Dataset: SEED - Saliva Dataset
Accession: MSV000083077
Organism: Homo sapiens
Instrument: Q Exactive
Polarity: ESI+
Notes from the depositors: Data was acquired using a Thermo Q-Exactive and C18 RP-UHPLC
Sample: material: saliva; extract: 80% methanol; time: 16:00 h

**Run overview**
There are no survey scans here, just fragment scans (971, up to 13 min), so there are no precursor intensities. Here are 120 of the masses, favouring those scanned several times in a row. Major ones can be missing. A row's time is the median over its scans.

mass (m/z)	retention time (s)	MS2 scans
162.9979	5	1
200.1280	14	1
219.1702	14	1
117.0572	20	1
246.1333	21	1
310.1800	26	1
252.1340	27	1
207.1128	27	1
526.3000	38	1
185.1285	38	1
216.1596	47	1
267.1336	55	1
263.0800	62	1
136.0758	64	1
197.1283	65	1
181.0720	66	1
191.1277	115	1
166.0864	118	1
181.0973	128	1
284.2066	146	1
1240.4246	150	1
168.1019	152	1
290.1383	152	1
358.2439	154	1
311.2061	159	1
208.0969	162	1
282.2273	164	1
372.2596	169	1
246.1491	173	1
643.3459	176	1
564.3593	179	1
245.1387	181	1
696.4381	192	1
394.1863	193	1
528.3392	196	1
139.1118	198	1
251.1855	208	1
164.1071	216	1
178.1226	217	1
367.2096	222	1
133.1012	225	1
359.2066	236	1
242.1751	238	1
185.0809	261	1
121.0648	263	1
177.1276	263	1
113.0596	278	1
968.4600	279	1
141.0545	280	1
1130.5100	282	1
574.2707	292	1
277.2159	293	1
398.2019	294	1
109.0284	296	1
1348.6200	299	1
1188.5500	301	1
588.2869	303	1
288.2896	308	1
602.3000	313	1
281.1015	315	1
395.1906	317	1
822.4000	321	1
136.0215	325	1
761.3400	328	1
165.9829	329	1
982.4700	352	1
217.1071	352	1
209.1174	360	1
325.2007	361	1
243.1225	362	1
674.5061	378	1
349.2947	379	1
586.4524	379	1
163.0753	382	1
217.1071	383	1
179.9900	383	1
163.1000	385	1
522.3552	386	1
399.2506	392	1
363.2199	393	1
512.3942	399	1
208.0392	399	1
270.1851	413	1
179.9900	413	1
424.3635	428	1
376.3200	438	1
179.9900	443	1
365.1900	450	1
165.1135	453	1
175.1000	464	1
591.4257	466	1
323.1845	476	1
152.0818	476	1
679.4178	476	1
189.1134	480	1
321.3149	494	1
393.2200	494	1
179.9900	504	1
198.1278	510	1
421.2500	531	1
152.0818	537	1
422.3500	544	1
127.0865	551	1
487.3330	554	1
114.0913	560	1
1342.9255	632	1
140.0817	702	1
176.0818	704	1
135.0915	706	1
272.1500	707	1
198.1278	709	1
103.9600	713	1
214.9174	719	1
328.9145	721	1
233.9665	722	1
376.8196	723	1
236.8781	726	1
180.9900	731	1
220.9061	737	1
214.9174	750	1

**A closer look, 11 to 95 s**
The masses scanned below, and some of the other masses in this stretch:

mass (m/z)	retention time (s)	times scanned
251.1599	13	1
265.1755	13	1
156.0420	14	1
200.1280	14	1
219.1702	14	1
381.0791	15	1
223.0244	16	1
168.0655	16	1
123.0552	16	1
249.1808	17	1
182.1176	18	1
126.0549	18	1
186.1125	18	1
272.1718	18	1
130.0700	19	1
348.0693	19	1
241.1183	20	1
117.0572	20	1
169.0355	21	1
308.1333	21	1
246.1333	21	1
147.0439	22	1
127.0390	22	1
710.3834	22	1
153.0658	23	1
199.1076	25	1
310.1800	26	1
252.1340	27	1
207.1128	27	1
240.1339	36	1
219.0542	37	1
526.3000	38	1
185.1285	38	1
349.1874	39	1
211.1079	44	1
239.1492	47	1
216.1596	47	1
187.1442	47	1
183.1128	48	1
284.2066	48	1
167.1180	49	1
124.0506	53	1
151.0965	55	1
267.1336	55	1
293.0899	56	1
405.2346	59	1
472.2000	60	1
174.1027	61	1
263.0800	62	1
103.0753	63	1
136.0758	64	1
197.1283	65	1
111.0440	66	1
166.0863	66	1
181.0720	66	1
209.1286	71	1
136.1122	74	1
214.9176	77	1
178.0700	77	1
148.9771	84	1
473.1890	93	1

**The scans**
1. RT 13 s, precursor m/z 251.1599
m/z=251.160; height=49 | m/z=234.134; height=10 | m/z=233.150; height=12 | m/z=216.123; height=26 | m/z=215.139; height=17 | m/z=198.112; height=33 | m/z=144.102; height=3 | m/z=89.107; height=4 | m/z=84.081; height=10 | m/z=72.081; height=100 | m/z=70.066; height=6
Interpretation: Peaks explained: 198.112 C10H16NO3+, 72.081 C4H10N+. Likely formula C10H22N2O5 ([M+H]+, ion C10H23N2O5+). (p = 1.00).
Possible structures for C10H22N2O5 [M+H]+ (probability): NCCCCNCC(=O)C(O)C(O)C(O)CO (in silico) 5% | NCCCCNC1C(O)OC(CO)C(O)C1O (in silico) 4% | NCCCCNCC1(O)OC(CO)C(O)C1O (in silico) 4% | NCCCCNC(C=O)C(O)C(O)C(O)CO (in silico) 3% | other 84%

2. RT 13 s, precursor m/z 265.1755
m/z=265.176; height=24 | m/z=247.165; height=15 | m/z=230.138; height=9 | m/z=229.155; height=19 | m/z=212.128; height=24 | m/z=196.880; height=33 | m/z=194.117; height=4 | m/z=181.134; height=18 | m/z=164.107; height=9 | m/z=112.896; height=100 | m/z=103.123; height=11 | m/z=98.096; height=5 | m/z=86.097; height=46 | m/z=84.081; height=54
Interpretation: Neutral losses: H2O to 247.165, 2 H2O to 229.155, C6H10O5 to 103.123. Peaks explained: 86.097 C5H12N+, 84.081 C5H10N+. Tentative composition C11H25N2O5+. (p = 0.51)

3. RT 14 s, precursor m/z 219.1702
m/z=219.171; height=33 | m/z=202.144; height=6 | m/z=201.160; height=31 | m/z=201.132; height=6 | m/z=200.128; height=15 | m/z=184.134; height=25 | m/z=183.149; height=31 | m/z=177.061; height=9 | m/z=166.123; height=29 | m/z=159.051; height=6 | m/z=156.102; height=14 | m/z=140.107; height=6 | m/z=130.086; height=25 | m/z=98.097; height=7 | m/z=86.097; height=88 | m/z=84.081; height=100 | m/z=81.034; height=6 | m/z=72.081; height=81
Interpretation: Fragments: 86.097 C5H12N+, 84.081 C5H10N+. Ion formula C10H23N2O3+; adduct and structure open. (p = 0.99)

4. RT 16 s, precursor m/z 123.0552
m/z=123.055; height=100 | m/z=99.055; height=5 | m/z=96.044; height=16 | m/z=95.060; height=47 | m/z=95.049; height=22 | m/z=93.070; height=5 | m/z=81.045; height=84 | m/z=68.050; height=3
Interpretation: Fragment formulas: 96.044 C5H6NO+, 95.060 C5H7N2+, 81.045 C4H5N2+. Ion formula C6H7N2O+; adduct and structure open. (p = 1.00)

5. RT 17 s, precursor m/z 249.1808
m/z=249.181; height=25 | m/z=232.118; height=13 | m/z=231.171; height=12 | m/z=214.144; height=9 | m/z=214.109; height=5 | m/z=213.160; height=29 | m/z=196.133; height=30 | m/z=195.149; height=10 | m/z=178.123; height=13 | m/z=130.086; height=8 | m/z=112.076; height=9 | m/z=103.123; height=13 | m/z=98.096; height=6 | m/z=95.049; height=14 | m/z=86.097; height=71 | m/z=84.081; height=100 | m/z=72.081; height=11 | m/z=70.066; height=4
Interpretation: Fragment formulas: 196.133 C11H18NO2+, 86.097 C5H12N+, 84.081 C5H10N+. Likely formula C11H24N2O4 ([M+H]+, ion C11H25N2O4+). (p = 0.96)

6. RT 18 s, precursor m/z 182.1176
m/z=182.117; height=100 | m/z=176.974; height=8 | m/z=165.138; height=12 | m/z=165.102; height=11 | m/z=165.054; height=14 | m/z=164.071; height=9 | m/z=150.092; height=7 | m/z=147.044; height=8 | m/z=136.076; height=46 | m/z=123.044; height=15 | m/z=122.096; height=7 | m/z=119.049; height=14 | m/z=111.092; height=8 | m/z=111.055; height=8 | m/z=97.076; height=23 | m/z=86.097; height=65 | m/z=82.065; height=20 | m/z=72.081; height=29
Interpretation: Peaks explained: 136.076 C8H10NO+, 123.044 C7H7O2+, 119.049 C8H7O+, 86.097 C5H12N+, 82.065 C5H8N+, 72.081 C4H10N+. Ion formula C10H16NO2+; adduct and structure open. (p = 1.00)

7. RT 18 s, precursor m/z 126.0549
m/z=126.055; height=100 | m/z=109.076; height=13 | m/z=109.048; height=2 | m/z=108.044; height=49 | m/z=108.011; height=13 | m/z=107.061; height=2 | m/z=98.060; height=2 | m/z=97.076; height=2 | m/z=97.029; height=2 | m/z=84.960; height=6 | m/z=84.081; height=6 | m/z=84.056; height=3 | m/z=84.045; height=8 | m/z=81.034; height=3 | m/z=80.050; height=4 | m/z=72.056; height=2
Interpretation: Peaks explained: 108.044 C6H6NO+, 84.045 C4H6NO+, 80.050 C5H6N+. Likely formula C6H7NO2 ([M+H]+, ion C6H8NO2+). (p = 0.97).
Possible structures for C6H7NO2 [M+H]+ (probability): 4-Aminocatechol, Nc1ccc(O)c(O)c1 8% | 4-iminocyclohexa-1,5-diene-1,3-diol, N=C1C=CC(O)=CC1O 4% | other 88%

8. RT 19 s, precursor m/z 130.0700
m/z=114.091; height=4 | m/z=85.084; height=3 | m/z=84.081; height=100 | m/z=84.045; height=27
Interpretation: Small ions: 84.081 C5H10N+.

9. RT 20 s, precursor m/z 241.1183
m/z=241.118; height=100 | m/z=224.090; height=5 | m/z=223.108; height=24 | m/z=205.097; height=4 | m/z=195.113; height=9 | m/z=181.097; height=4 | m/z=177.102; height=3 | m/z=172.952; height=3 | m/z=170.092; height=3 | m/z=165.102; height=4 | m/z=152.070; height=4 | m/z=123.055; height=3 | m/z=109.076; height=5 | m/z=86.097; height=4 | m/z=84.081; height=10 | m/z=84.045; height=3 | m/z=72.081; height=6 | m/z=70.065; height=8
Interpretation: Fragments: 223.108 C11H15N2O3+, 195.113 C10H15N2O2+, 109.076 C6H9N2+, 84.081 C5H10N+, 72.081 C4H10N+, 70.065 C4H8N+. Ion formula C11H17N2O4+; adduct and structure open. (p = 0.99)

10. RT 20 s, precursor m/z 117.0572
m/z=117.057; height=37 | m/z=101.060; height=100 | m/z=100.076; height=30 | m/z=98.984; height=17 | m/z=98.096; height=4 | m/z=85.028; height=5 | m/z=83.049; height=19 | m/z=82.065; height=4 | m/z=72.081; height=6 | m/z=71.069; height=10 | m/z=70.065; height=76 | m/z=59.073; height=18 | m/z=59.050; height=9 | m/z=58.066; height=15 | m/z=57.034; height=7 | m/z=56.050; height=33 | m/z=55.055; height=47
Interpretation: Small ions: 56.050 C3H6N+, 55.055 C4H7+.

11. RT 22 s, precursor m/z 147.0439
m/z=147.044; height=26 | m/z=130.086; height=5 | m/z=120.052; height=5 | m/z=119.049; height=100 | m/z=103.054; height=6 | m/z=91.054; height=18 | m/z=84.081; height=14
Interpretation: Assigned product ions: 119.049 C8H7O+, 103.054 C8H7+, 91.054 C7H7+. The ion is best explained as C9H7O2+.

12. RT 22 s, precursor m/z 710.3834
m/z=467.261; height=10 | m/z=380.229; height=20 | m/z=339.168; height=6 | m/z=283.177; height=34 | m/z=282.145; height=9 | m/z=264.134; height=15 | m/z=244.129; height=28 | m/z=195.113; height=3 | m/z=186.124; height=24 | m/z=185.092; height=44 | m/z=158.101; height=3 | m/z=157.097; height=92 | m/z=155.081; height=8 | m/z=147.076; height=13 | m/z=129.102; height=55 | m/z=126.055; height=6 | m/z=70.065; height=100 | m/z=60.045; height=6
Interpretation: Fragment formulas: 157.097 C7H13N2O2+, 70.065 C4H8N+. Likely formula C31H51N9O10 ([M+H]+, ion C31H52N9O10+). (p = 0.98).
Possible structures for C31H51N9O10 [M+H]+ (probability): NCCCCC(NC(=O)CNC(=O)C1CCCN1C(=O)C1CCCN1C(=O)C(N)CO)C(=O)N1CCCC1C(=O)NC(CCC(N)=O)C(=O)O (in silico) 13% | other 87%

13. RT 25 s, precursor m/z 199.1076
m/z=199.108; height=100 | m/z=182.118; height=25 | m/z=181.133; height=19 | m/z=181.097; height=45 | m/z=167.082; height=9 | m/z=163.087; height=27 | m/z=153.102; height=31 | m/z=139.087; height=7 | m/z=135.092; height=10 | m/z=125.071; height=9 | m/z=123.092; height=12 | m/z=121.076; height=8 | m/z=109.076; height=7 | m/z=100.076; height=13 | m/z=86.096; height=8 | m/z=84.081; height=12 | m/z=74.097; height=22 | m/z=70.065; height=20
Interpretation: Fragments: 181.097 C9H13N2O2+, 163.087 C9H11N2O+, 153.102 C8H13N2O+, 100.076 C5H10NO+, 74.097 C4H12N+, 70.065 C4H8N+. Ion formula C9H15N2O3+; adduct and structure open. (p = 0.99)

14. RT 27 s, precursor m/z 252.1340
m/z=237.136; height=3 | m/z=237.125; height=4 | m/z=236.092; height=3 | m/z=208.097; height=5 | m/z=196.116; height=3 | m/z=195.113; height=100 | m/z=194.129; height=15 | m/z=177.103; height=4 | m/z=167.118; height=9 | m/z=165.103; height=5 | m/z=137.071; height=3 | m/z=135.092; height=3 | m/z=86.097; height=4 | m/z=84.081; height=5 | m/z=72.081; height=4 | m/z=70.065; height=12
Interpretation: Tentative composition C12H18N3O3+. This scan alone may not settle the call. (p = 0.78)

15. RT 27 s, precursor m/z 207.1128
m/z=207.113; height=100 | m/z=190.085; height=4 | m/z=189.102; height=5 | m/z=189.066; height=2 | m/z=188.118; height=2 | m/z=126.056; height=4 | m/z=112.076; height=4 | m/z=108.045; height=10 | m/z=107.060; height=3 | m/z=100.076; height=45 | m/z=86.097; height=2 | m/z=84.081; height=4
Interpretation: Assigned ions: 108.045 C6H6NO+, 100.076 C5H10NO+. Ion formula C11H15N2O2+; adduct and structure open. (p = 1.00)

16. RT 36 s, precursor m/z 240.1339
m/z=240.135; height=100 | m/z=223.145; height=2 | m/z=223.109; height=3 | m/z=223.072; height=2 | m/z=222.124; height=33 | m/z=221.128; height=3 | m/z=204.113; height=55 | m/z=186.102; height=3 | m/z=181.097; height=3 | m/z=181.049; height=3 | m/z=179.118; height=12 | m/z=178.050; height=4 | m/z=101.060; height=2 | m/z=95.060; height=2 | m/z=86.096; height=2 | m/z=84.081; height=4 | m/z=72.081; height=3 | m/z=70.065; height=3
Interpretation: Assigned product ions: 222.124 C11H16N3O2+, 204.113 C11H14N3O+, 179.118 C10H15N2O+. Likely formula C11H17N3O3 ([M+H]+, ion C11H18N3O3+). (p = 0.93)

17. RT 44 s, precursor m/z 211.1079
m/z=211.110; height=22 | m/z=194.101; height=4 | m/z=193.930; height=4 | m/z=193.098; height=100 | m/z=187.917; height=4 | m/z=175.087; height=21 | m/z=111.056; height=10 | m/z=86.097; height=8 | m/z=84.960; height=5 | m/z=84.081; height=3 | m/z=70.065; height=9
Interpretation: Assigned ions: 193.098 C10H13N2O2+, 175.087 C10H11N2O+, 111.056 C5H7N2O+, 86.097 C5H12N+, 70.065 C4H8N+. Likely formula C10H14N2O3 ([M+H]+, ion C10H15N2O3+). (p = 0.91)

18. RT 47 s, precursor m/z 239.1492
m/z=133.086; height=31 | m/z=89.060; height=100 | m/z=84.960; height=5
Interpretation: Fragments: 133.086 C6H13O3+, 89.060 C4H9O2+. Ion formula C10H23O6+; adduct and structure open. (p = 1.00) Class: Organooxygen compounds. May be an in-source fragment.

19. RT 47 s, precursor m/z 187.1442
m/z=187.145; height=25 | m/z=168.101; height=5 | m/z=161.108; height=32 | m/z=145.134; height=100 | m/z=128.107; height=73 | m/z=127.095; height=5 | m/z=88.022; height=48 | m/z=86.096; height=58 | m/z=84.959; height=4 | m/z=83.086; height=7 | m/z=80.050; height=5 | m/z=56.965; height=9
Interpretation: Fragment formulas: 145.134 C7H17N2O+, 128.107 C7H14NO+. N-(5-acetamidopentyl)acetamide, CC(=O)NCCCCCNC(C)=O; C9H18N2O2, [M+H]+. No standard was run. (p = 0.95).
Possible structures for C9H18N2O2 [M+H]+ (probability): N-(5-acetamidopentyl)acetamide, CC(=O)NCCCCCNC(C)=O 95% | other 5%

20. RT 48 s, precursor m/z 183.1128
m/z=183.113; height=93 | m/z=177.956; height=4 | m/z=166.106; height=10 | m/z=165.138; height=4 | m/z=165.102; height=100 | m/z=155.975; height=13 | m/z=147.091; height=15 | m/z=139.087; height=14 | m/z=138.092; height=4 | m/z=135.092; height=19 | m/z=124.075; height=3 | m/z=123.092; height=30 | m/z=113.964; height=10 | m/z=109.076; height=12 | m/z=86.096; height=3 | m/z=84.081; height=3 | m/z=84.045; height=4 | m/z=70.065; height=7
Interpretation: Assigned ions: 165.102 C9H13N2O+, 147.091 C9H11N2+, 135.092 C8H11N2+, 123.092 C7H11N2+. Likely formula C9H14N2O2 ([M+H]+, ion C9H15N2O2+). (p = 0.80)

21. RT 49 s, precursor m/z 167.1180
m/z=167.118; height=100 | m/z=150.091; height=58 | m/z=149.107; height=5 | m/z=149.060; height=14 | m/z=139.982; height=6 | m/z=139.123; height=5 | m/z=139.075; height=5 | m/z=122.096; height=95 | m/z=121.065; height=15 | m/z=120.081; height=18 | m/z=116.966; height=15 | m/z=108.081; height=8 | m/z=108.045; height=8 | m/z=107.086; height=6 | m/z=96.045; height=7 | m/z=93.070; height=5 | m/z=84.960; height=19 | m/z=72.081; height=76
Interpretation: Assigned product ions: 150.091 C9H12NO+, 122.096 C8H12N+, 120.081 C8H10N+, 72.081 C4H10N+. Ion formula C9H15N2O+; adduct and structure open. (p = 0.98).
Possible structures for C9H14N2O [M+H]+ (probability): NCCCCn1cccc1C=O (in silico) 12% | NCCCCc1ccc(C=O)[nH]1 (in silico) 4% | other 84%

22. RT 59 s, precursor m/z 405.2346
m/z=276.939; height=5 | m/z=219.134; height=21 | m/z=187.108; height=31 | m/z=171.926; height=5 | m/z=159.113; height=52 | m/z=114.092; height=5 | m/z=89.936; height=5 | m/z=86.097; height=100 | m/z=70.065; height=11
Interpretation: Assigned product ions: 187.108 C8H15N2O3+, 159.113 C7H15N2O2+, 86.097 C5H12N+. Likely formula C17H32N4O7 ([M+H]+, ion C17H33N4O7+). (p = 0.98). Class: Polypeptides.
Possible structures for C17H32N4O7 [M+H]+ (probability): CC(C)CC(NC(=O)C(NC(=O)C(N)CO)C(C)C)C(=O)NC(CO)C(=O)O 44% | CCC(C)C(NC(=O)C(NC(=O)C(N)CO)C(C)C)C(=O)NC(CO)C(=O)O (in silico) 4% | other 52%

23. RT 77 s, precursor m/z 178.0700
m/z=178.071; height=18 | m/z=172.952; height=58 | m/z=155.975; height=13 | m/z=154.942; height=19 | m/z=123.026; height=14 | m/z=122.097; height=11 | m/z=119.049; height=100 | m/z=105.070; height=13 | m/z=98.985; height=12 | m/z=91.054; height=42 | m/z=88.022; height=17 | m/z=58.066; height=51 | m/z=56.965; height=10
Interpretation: Small ions: 105.070 C8H9+, 91.054 C7H7+, 58.066 C3H8N+.

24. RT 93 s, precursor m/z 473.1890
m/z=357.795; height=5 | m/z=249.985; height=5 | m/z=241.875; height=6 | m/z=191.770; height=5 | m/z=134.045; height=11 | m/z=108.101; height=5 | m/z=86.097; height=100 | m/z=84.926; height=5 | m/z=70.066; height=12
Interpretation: Small ions: 86.097 C5H12N+, 70.066 C4H8N+.

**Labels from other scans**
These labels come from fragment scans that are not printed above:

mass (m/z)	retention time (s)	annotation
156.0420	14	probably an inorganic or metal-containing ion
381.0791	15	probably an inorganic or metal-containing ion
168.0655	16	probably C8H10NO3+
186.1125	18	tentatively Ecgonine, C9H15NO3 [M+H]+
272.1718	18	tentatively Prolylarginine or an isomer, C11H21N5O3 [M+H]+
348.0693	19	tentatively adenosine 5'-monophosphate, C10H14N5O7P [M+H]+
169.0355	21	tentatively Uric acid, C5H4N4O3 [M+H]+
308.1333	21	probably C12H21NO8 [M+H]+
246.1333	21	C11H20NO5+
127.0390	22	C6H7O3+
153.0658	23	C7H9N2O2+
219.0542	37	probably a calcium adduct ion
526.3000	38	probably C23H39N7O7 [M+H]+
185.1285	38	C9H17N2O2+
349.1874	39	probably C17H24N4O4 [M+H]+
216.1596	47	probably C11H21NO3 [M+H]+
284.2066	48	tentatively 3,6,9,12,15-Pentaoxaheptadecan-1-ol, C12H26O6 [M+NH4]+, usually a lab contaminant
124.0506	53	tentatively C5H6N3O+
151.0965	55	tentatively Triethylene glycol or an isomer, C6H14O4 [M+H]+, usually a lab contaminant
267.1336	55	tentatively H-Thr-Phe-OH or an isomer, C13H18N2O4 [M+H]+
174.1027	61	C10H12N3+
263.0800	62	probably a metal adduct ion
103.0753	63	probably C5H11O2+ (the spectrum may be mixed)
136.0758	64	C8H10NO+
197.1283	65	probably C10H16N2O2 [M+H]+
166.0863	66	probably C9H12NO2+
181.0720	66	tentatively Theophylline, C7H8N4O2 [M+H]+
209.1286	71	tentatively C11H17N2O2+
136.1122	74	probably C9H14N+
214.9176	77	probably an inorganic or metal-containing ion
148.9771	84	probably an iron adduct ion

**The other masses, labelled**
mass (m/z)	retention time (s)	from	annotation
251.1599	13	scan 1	probably C10H22N2O5 [M+H]+
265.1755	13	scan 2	tentatively C11H25N2O5+
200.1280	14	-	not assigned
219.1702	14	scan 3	C10H23N2O3+
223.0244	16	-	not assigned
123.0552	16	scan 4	C6H7N2O+
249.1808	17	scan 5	probably C11H24N2O4 [M+H]+
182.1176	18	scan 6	C10H16NO2+
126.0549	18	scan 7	probably C6H7NO2 [M+H]+
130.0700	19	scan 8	not assigned
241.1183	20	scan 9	C11H17N2O4+
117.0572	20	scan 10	not assigned
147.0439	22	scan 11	C9H7O2+
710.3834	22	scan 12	probably C31H51N9O10 [M+H]+
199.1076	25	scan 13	C9H15N2O3+
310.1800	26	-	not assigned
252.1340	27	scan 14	tentatively C12H18N3O3+
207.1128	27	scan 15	C11H15N2O2+
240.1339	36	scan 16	probably C11H17N3O3 [M+H]+
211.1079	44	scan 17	probably C10H14N2O3 [M+H]+
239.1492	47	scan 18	C10H23O6+
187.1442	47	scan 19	N-(5-acetamidopentyl)acetamide, C9H18N2O2 [M+H]+
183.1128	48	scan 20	probably C9H14N2O2 [M+H]+
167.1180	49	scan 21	C9H15N2O+
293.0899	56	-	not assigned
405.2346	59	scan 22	probably C17H32N4O7 [M+H]+
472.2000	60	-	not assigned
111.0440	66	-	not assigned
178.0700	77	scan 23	not assigned
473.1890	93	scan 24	not assigned